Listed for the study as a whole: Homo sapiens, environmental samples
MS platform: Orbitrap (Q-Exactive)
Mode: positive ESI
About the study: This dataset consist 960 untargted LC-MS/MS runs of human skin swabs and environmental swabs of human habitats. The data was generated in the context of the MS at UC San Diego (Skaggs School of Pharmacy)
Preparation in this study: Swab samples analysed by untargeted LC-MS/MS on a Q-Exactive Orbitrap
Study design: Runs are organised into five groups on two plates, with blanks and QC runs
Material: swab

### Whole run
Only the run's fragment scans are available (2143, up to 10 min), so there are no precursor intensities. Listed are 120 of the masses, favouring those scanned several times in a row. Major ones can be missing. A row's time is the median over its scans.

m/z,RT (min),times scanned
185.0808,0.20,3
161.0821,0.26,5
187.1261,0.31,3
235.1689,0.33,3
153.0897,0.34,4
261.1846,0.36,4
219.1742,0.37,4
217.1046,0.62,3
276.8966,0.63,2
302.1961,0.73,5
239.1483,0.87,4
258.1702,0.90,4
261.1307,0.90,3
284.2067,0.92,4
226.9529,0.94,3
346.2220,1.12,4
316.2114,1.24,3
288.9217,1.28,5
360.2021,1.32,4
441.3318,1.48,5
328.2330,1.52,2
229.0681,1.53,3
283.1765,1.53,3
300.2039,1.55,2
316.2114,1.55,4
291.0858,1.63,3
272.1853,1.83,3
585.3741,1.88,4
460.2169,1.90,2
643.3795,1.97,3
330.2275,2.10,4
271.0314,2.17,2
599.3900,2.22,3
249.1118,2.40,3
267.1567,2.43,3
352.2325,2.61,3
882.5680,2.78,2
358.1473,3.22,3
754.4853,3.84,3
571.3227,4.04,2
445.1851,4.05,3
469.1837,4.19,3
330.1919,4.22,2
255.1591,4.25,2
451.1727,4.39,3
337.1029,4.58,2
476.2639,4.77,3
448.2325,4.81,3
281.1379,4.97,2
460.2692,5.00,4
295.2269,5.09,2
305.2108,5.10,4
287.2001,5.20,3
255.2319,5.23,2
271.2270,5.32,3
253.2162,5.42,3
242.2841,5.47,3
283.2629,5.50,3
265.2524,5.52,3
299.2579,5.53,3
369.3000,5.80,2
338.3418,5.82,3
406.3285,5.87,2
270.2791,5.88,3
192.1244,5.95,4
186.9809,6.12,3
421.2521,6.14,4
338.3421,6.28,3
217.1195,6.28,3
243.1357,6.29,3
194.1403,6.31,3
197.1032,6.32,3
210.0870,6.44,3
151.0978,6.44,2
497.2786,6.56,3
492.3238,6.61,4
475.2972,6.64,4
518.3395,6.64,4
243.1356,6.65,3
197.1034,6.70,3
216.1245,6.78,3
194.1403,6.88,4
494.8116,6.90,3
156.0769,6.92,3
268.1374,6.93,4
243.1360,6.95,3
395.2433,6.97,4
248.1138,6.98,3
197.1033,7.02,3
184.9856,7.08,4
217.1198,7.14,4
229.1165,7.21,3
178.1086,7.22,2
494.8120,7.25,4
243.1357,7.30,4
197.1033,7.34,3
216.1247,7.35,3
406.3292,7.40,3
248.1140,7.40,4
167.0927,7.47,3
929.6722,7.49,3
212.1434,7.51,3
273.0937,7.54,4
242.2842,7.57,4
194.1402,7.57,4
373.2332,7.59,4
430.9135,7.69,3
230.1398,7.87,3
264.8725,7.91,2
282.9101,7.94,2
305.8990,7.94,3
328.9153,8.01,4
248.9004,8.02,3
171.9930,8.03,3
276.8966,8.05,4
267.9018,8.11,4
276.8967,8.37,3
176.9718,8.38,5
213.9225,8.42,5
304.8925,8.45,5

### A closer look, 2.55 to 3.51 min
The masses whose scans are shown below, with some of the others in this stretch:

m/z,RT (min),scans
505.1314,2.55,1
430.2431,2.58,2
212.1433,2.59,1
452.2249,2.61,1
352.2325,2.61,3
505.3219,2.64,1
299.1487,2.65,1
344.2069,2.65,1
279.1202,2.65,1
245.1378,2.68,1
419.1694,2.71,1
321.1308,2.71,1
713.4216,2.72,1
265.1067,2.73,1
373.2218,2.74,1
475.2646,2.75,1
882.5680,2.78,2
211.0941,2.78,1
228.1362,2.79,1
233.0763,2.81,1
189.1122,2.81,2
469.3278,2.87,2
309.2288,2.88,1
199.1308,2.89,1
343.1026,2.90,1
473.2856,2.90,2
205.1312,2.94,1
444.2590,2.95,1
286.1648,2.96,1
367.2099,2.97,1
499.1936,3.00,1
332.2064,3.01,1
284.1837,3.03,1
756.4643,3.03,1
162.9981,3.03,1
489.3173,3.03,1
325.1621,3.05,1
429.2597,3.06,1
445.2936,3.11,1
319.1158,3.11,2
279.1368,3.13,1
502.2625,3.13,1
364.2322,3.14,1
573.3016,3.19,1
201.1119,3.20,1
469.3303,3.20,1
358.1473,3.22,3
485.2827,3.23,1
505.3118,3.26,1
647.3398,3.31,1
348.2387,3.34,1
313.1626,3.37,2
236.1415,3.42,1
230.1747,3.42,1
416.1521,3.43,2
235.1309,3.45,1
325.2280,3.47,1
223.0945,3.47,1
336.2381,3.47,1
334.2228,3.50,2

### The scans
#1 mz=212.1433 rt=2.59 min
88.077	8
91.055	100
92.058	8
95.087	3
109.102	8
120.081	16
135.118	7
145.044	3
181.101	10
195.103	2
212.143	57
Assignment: Tentatively dibemethine, CN(Cc1ccccc1)Cc1ccccc1 (C15H17N, [M+H]+). (p = 0.56). Class: Benzene and substituted derivatives.
Structure candidates for C15H17N [M+H]+, most likely first:
- dibemethine, CN(Cc1ccccc1)Cc1ccccc1 (0.56)
- other (0.44)
Peak formulas, by exact mass:
- 91.055 C7H7+
- 109.102 C8H13+
- 120.081 C8H10N+ (C7H8 lost)
- 181.101 C14H13+ (CH5N lost)
- 212.143 precursor

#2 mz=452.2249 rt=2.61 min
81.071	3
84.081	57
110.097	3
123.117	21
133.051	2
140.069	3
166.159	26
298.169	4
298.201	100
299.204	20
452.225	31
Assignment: Best ion formula, uncertain: C21H35NNaO8+.

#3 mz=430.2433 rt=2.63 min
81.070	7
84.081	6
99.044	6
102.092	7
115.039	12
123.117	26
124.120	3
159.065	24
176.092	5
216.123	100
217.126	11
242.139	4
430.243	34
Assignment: [M+H]+ of C21H35NO8, probably COC(=O)CCC(=O)OCCN1C(C)(C)CC(OC(=O)CCC(=O)OC)CC1(C)C. (p = 0.78). Class: Carboxylic acids and derivatives.
Structure candidates for C21H35NO8 [M+H]+, most likely first:
- COC(=O)CCC(=O)OCCN1C(C)(C)CC(OC(=O)CCC(=O)OC)CC1(C)C (0.78)
- other (0.22)
Peak formulas, by exact mass:
- 81.070 C6H9+
- 84.081 C5H10N+ tetrahydropyridinium (piperidine type)
- 99.044 C5H7O2+
- 102.092 C5H12NO+
- 115.039 C5H7O3+ (piece *C(=O)CCC(=O)OC)
- 123.117 C9H15+
- 159.065 C7H11O4+ (piece *CCOC(=O)CCC(=O)OC)
- 176.092 C7H14NO4+
- 216.123 C10H18NO4+
- 430.243 precursor

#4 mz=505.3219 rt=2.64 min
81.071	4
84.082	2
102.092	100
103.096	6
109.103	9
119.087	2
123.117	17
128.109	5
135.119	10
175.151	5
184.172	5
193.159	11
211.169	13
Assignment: By mass alone: 123.117 C9H15+, 102.092 C5H12NO+. No confident formula. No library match.

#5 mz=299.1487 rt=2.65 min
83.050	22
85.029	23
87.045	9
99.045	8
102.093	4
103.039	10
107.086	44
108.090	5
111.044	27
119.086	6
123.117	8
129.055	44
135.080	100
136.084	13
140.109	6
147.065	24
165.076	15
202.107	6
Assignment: C15H23O6+; most likely C15H22O6 as [M+H]+. No structure assigned. (p = 0.97).
Structure candidates for C15H22O6 [M+H]+, most likely first:
- Cc1ccc(C2OCC(O)C(C(O)C(O)CO)O2)cc1C (0.14)
- Cc1ccc(C2OC(CO)C(O)C(C(O)CO)O2)cc1C (0.08)
- Cc1ccc(C2OCC(O)C(C(O)C(O)CO)O2)c(C)c1 (0.06)
- other (0.72)
Peak formulas, by exact mass:
- 83.050 C5H7O+
- 85.029 C4H5O2+
- 87.045 C4H7O2+
- 99.045 C5H7O2+
- 103.039 C4H7O3+
- 107.086 C8H11+
- 111.044 C6H7O2+
- 119.086 C9H11+
- 123.117 C9H15+
- 129.055 C6H9O3+
- 135.080 C9H11O+
- 147.065 C6H11O4+
- 165.076 C6H13O5+

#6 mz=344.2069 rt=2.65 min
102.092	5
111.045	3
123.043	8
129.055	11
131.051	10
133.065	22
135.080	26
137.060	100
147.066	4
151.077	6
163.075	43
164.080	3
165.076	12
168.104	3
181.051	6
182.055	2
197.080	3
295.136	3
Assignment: C17H30NO6+; most likely C17H26O6 as [M+NH4]+. No structure assigned. (p = 0.93).
Peak formulas, by exact mass:
- 129.055 C6H9O3+
- 133.065 C9H9O+
- 135.080 C9H11O+
- 137.060 C8H9O2+
- 147.066 C6H11O4+
- 163.075 C10H11O2+
- 165.076 C6H13O5+

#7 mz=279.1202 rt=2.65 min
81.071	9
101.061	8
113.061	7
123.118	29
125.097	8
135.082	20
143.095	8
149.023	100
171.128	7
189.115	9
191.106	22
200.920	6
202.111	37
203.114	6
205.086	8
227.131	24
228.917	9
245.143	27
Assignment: By mass alone: 125.097 C8H13O+. No confident formula. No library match.

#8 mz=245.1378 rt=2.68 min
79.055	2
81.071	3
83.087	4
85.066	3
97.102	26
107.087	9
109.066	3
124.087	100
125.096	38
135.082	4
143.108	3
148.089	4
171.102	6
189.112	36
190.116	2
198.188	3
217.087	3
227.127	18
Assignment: Best ion formula, uncertain: C12H21O5+. (p = 0.51).
Peak formulas, by exact mass:
- 83.087 C6H11+
- 97.102 C7H13+
- 125.096 C8H13O+
- 135.082 C9H11O+
- 171.102 C9H15O3+ (C3H6O2 lost)
- 189.112 C9H17O4+ (C3H4O lost)
- 227.127 C12H19O4+ (H2O lost)

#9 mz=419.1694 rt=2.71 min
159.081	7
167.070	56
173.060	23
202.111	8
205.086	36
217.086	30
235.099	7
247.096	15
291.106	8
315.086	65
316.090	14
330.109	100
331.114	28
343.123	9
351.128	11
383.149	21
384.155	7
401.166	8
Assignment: Ion formula C22H27O8+; adduct and structure open.

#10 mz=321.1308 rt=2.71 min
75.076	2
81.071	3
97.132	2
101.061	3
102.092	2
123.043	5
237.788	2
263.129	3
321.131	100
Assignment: Appears at about the same time as scan 5, and together they fit one molecule, C15H22O6, as [M+H]+ there and [M+Na]+ here. The ion is then C15H22NaO6+.

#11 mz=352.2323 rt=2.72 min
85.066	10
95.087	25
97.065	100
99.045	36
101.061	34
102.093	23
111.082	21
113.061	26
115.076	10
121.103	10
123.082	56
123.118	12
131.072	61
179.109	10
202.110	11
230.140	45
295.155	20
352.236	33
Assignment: Ion formula C16H34NO7+; adduct and structure open. A better scan would help confirm this.

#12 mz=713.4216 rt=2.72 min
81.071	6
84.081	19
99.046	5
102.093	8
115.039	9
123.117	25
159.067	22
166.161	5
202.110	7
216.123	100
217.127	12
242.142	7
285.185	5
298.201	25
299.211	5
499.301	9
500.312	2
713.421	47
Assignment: Best ion formula, uncertain: C36H61N2O12+. (p = 0.67).
Peak formulas, by exact mass:
- 84.081 C5H10N+
- 115.039 C5H7O3+
- 123.117 C9H15+
- 159.067 C10H9NO+•
- 216.123 C10H18NO4+
- 285.185 C19H25O2+
- 713.421 precursor

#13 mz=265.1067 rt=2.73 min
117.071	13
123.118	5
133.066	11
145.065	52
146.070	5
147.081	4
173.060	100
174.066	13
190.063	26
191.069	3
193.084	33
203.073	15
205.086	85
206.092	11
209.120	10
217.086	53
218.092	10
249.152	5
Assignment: Ion formula C14H17O5+; adduct and structure open. A better scan would help confirm this. (p = 0.98).
Structure candidates for C14H16O5 [M+H]+, most likely first:
- COC(=O)C=CC=Cc1cc(OC)c(O)c(OC)c1 (0.12)
- other (0.88)
Peak formulas, by exact mass:
- 133.066 C9H9O+
- 145.065 C10H9O+
- 173.060 C11H9O2+ (C3H8O3 lost)
- 190.063 C11H10O3+•
- 205.086 C12H13O3+ (C2H4O2 lost)
- 217.086 C13H13O3+ (CH4O2 lost)

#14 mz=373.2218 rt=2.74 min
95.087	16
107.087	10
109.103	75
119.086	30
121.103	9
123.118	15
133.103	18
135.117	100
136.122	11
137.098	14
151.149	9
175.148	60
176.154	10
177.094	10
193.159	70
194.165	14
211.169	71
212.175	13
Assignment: C19H33O7+; most likely C19H32O7 as [M+H]+. No structure assigned. A better scan would help confirm this. (p = 0.82).
Peak formulas, by exact mass:
- 119.086 C9H11+
- 135.117 C10H15+
- 151.149 C11H19+
- 175.148 C13H19+
- 193.159 C13H21O+
- 211.169 C13H23O2+

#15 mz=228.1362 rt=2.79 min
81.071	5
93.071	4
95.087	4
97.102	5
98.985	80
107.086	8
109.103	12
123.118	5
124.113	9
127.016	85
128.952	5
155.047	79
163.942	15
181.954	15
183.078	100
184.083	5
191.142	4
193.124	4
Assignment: C8H23NO4P+; most likely C8H19O4P as [M+NH4]+. No structure assigned. (p = 0.94).
Structure candidates for C8H19O4P [M+NH4]+, most likely first:
- butyl diethyl phosphate, CCCCOP(=O)(OCC)OCC (0.40)
- diethyl 2-methylpropyl phosphate, CCOP(=O)(OCC)OCC(C)C (0.03)
- other (0.57)
Peak formulas, by exact mass:
- 93.071 C7H9+
- 97.102 C7H13+
- 98.985 H4O4P+
- 107.086 C8H11+
- 127.016 C2H8O4P+
- 155.047 C4H12O4P+ (C4H11N lost)
- 183.078 C6H16O4P+ (C2H7N lost)

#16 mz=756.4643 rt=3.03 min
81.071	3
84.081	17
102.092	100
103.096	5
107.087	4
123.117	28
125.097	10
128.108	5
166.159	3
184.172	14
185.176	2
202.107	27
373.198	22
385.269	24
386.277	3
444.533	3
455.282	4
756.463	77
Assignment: By mass alone: 123.117 C9H15+, 102.092 C5H12NO+, 84.081 C5H10N+. Possible markers: 84.081 (lysine or pipecolate immonium). No confident formula. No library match.

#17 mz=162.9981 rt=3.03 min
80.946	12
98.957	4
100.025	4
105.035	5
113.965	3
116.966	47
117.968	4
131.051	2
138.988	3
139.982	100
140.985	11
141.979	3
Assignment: Likely inorganic or metal-containing ion. (p = 0.80)

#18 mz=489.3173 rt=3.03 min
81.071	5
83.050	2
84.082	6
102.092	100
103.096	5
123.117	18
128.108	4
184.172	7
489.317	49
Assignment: By mass alone: 123.117 C9H15+, 102.092 C5H12NO+. Tentative formulas, best first: C24H45N2O8+, score 0.17. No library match.

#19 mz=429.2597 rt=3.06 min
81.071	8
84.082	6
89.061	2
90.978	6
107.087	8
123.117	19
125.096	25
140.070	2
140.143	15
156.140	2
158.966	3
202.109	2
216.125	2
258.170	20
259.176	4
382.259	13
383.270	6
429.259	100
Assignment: By mass alone: 140.143 C9H18N+, 125.096 C8H13O+, 123.117 C9H15+, 81.071 C6H9+. No confident formula. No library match.

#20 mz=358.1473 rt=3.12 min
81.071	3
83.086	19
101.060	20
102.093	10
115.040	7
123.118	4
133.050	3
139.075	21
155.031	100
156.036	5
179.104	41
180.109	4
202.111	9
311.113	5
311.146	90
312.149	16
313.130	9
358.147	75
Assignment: Best ion formula, uncertain: C14H25NNaO8+. This ion alone may not settle the call. (p = 0.65).
Peak formulas, by exact mass:
- 83.086 C6H11+
- 101.060 C5H9O2+
- 115.040 C5H7O3+
- 123.118 C9H15+
- 139.075 C8H11O2+
- 155.031 C5H8NaO4+
- 179.104 C9H16NaO2+
- 358.147 precursor

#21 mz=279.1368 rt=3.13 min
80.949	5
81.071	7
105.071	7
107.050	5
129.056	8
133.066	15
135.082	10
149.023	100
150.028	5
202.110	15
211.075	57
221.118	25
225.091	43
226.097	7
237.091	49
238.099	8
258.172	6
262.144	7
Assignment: Neutral losses: C3H6 to 237.091, C5H8 to 211.075. Tentative formulas, best first: C11H23N2O4S+, score 0.09. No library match.

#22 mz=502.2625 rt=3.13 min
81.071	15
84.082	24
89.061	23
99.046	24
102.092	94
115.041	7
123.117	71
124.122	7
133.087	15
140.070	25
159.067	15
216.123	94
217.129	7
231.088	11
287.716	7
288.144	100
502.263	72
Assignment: By mass alone: 159.067 C8H7N4+, 123.117 C9H15+, 102.092 C5H12NO+. No confident formula. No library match.

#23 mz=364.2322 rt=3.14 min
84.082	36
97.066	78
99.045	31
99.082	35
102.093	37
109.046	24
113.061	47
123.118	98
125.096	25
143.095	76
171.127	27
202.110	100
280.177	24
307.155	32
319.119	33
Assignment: Best ion formula, uncertain: C17H34NO7+. A better scan would help confirm this.

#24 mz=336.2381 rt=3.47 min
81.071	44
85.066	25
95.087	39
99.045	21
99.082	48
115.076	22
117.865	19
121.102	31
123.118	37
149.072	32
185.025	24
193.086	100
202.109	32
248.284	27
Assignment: Best ion formula, uncertain: C16H34NO6+. This ion alone may not settle the call. (p = 0.85).
Peak formulas, by exact mass:
- 81.071 C6H9+
- 85.066 C5H9O+
- 95.087 C7H11+
- 99.045 C5H7O2+
- 99.082 C6H11O+
- 115.076 C6H11O2+
- 121.102 C9H13+
- 123.118 C9H15+

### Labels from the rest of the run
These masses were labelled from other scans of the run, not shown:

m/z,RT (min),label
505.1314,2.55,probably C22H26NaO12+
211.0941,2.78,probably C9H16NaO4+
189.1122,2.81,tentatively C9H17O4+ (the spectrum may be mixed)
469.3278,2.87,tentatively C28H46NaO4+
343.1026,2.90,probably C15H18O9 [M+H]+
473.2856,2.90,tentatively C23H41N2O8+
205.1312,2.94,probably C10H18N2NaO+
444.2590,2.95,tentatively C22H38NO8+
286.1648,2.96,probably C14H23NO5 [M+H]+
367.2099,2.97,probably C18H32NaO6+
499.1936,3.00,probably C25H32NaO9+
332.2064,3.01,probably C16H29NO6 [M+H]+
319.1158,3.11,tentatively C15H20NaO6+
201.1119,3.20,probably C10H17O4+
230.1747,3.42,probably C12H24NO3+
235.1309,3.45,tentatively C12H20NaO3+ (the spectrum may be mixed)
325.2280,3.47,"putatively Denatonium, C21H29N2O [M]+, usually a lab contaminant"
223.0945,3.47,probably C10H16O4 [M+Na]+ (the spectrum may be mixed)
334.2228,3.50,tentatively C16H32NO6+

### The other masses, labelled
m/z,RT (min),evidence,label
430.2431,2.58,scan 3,"likely COC(=O)CCC(=O)OCCN1C(C)(C)CC(OC(=O)CCC(=O)OC)CC1(C)C, C21H35NO8 [M+H]+, usually a lab contaminant"
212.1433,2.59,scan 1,"tentatively dibemethine, C15H17N [M+H]+"
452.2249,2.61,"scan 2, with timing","probably [M+Na]+ of the molecule that gives 430.2431 (C21H35NO8), usually a lab contaminant"
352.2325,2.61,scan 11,probably C16H34NO7+
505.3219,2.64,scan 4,unlabelled
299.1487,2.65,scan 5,probably C15H22O6 [M+H]+
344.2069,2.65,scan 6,probably C17H26O6 [M+NH4]+
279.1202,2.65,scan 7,unlabelled
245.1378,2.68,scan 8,tentatively C12H21O5+
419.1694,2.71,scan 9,probably C22H27O8+
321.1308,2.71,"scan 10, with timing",probably [M+Na]+ of the molecule that gives 299.1487 (C15H22O6)
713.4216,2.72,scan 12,tentatively C36H61N2O12+
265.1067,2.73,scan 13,probably C14H17O5+
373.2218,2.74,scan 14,probably C19H32O7 [M+H]+
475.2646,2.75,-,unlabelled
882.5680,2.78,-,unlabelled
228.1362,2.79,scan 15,probably C8H19O4P [M+NH4]+
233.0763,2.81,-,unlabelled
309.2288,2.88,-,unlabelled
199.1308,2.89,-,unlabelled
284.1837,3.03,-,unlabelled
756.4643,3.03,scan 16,unlabelled
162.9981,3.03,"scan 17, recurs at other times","probably an inorganic or metal-containing ion (perhaps background, or a peak's tail)"
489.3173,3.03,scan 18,unlabelled
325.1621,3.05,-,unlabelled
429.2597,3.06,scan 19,unlabelled
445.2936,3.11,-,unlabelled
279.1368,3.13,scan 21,unlabelled
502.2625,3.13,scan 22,unlabelled
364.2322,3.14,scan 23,tentatively C17H34NO7+
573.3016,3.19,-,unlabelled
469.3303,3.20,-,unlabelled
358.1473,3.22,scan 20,tentatively C14H25NNaO8+
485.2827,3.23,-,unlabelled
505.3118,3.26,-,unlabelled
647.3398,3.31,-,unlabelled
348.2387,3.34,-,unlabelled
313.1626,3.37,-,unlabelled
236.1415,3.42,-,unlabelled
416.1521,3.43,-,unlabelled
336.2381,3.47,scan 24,tentatively C16H34NO6+

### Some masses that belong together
- At 2.58 min, 2 masses probably come from one molecule, likely COC(=O)CCC(=O)OCCN1C(C)(C)CC(OC(=O)CCC(=O)OC)CC1(C)C (C21H35NO8), usually a lab contaminant: 430.2431 [M+H]+ and 452.2249 [M+Na]+.
- At 2.65 min, 2 masses probably come from one molecule, C15H22O6: 299.1487 [M+H]+ and 321.1308 [M+Na]+.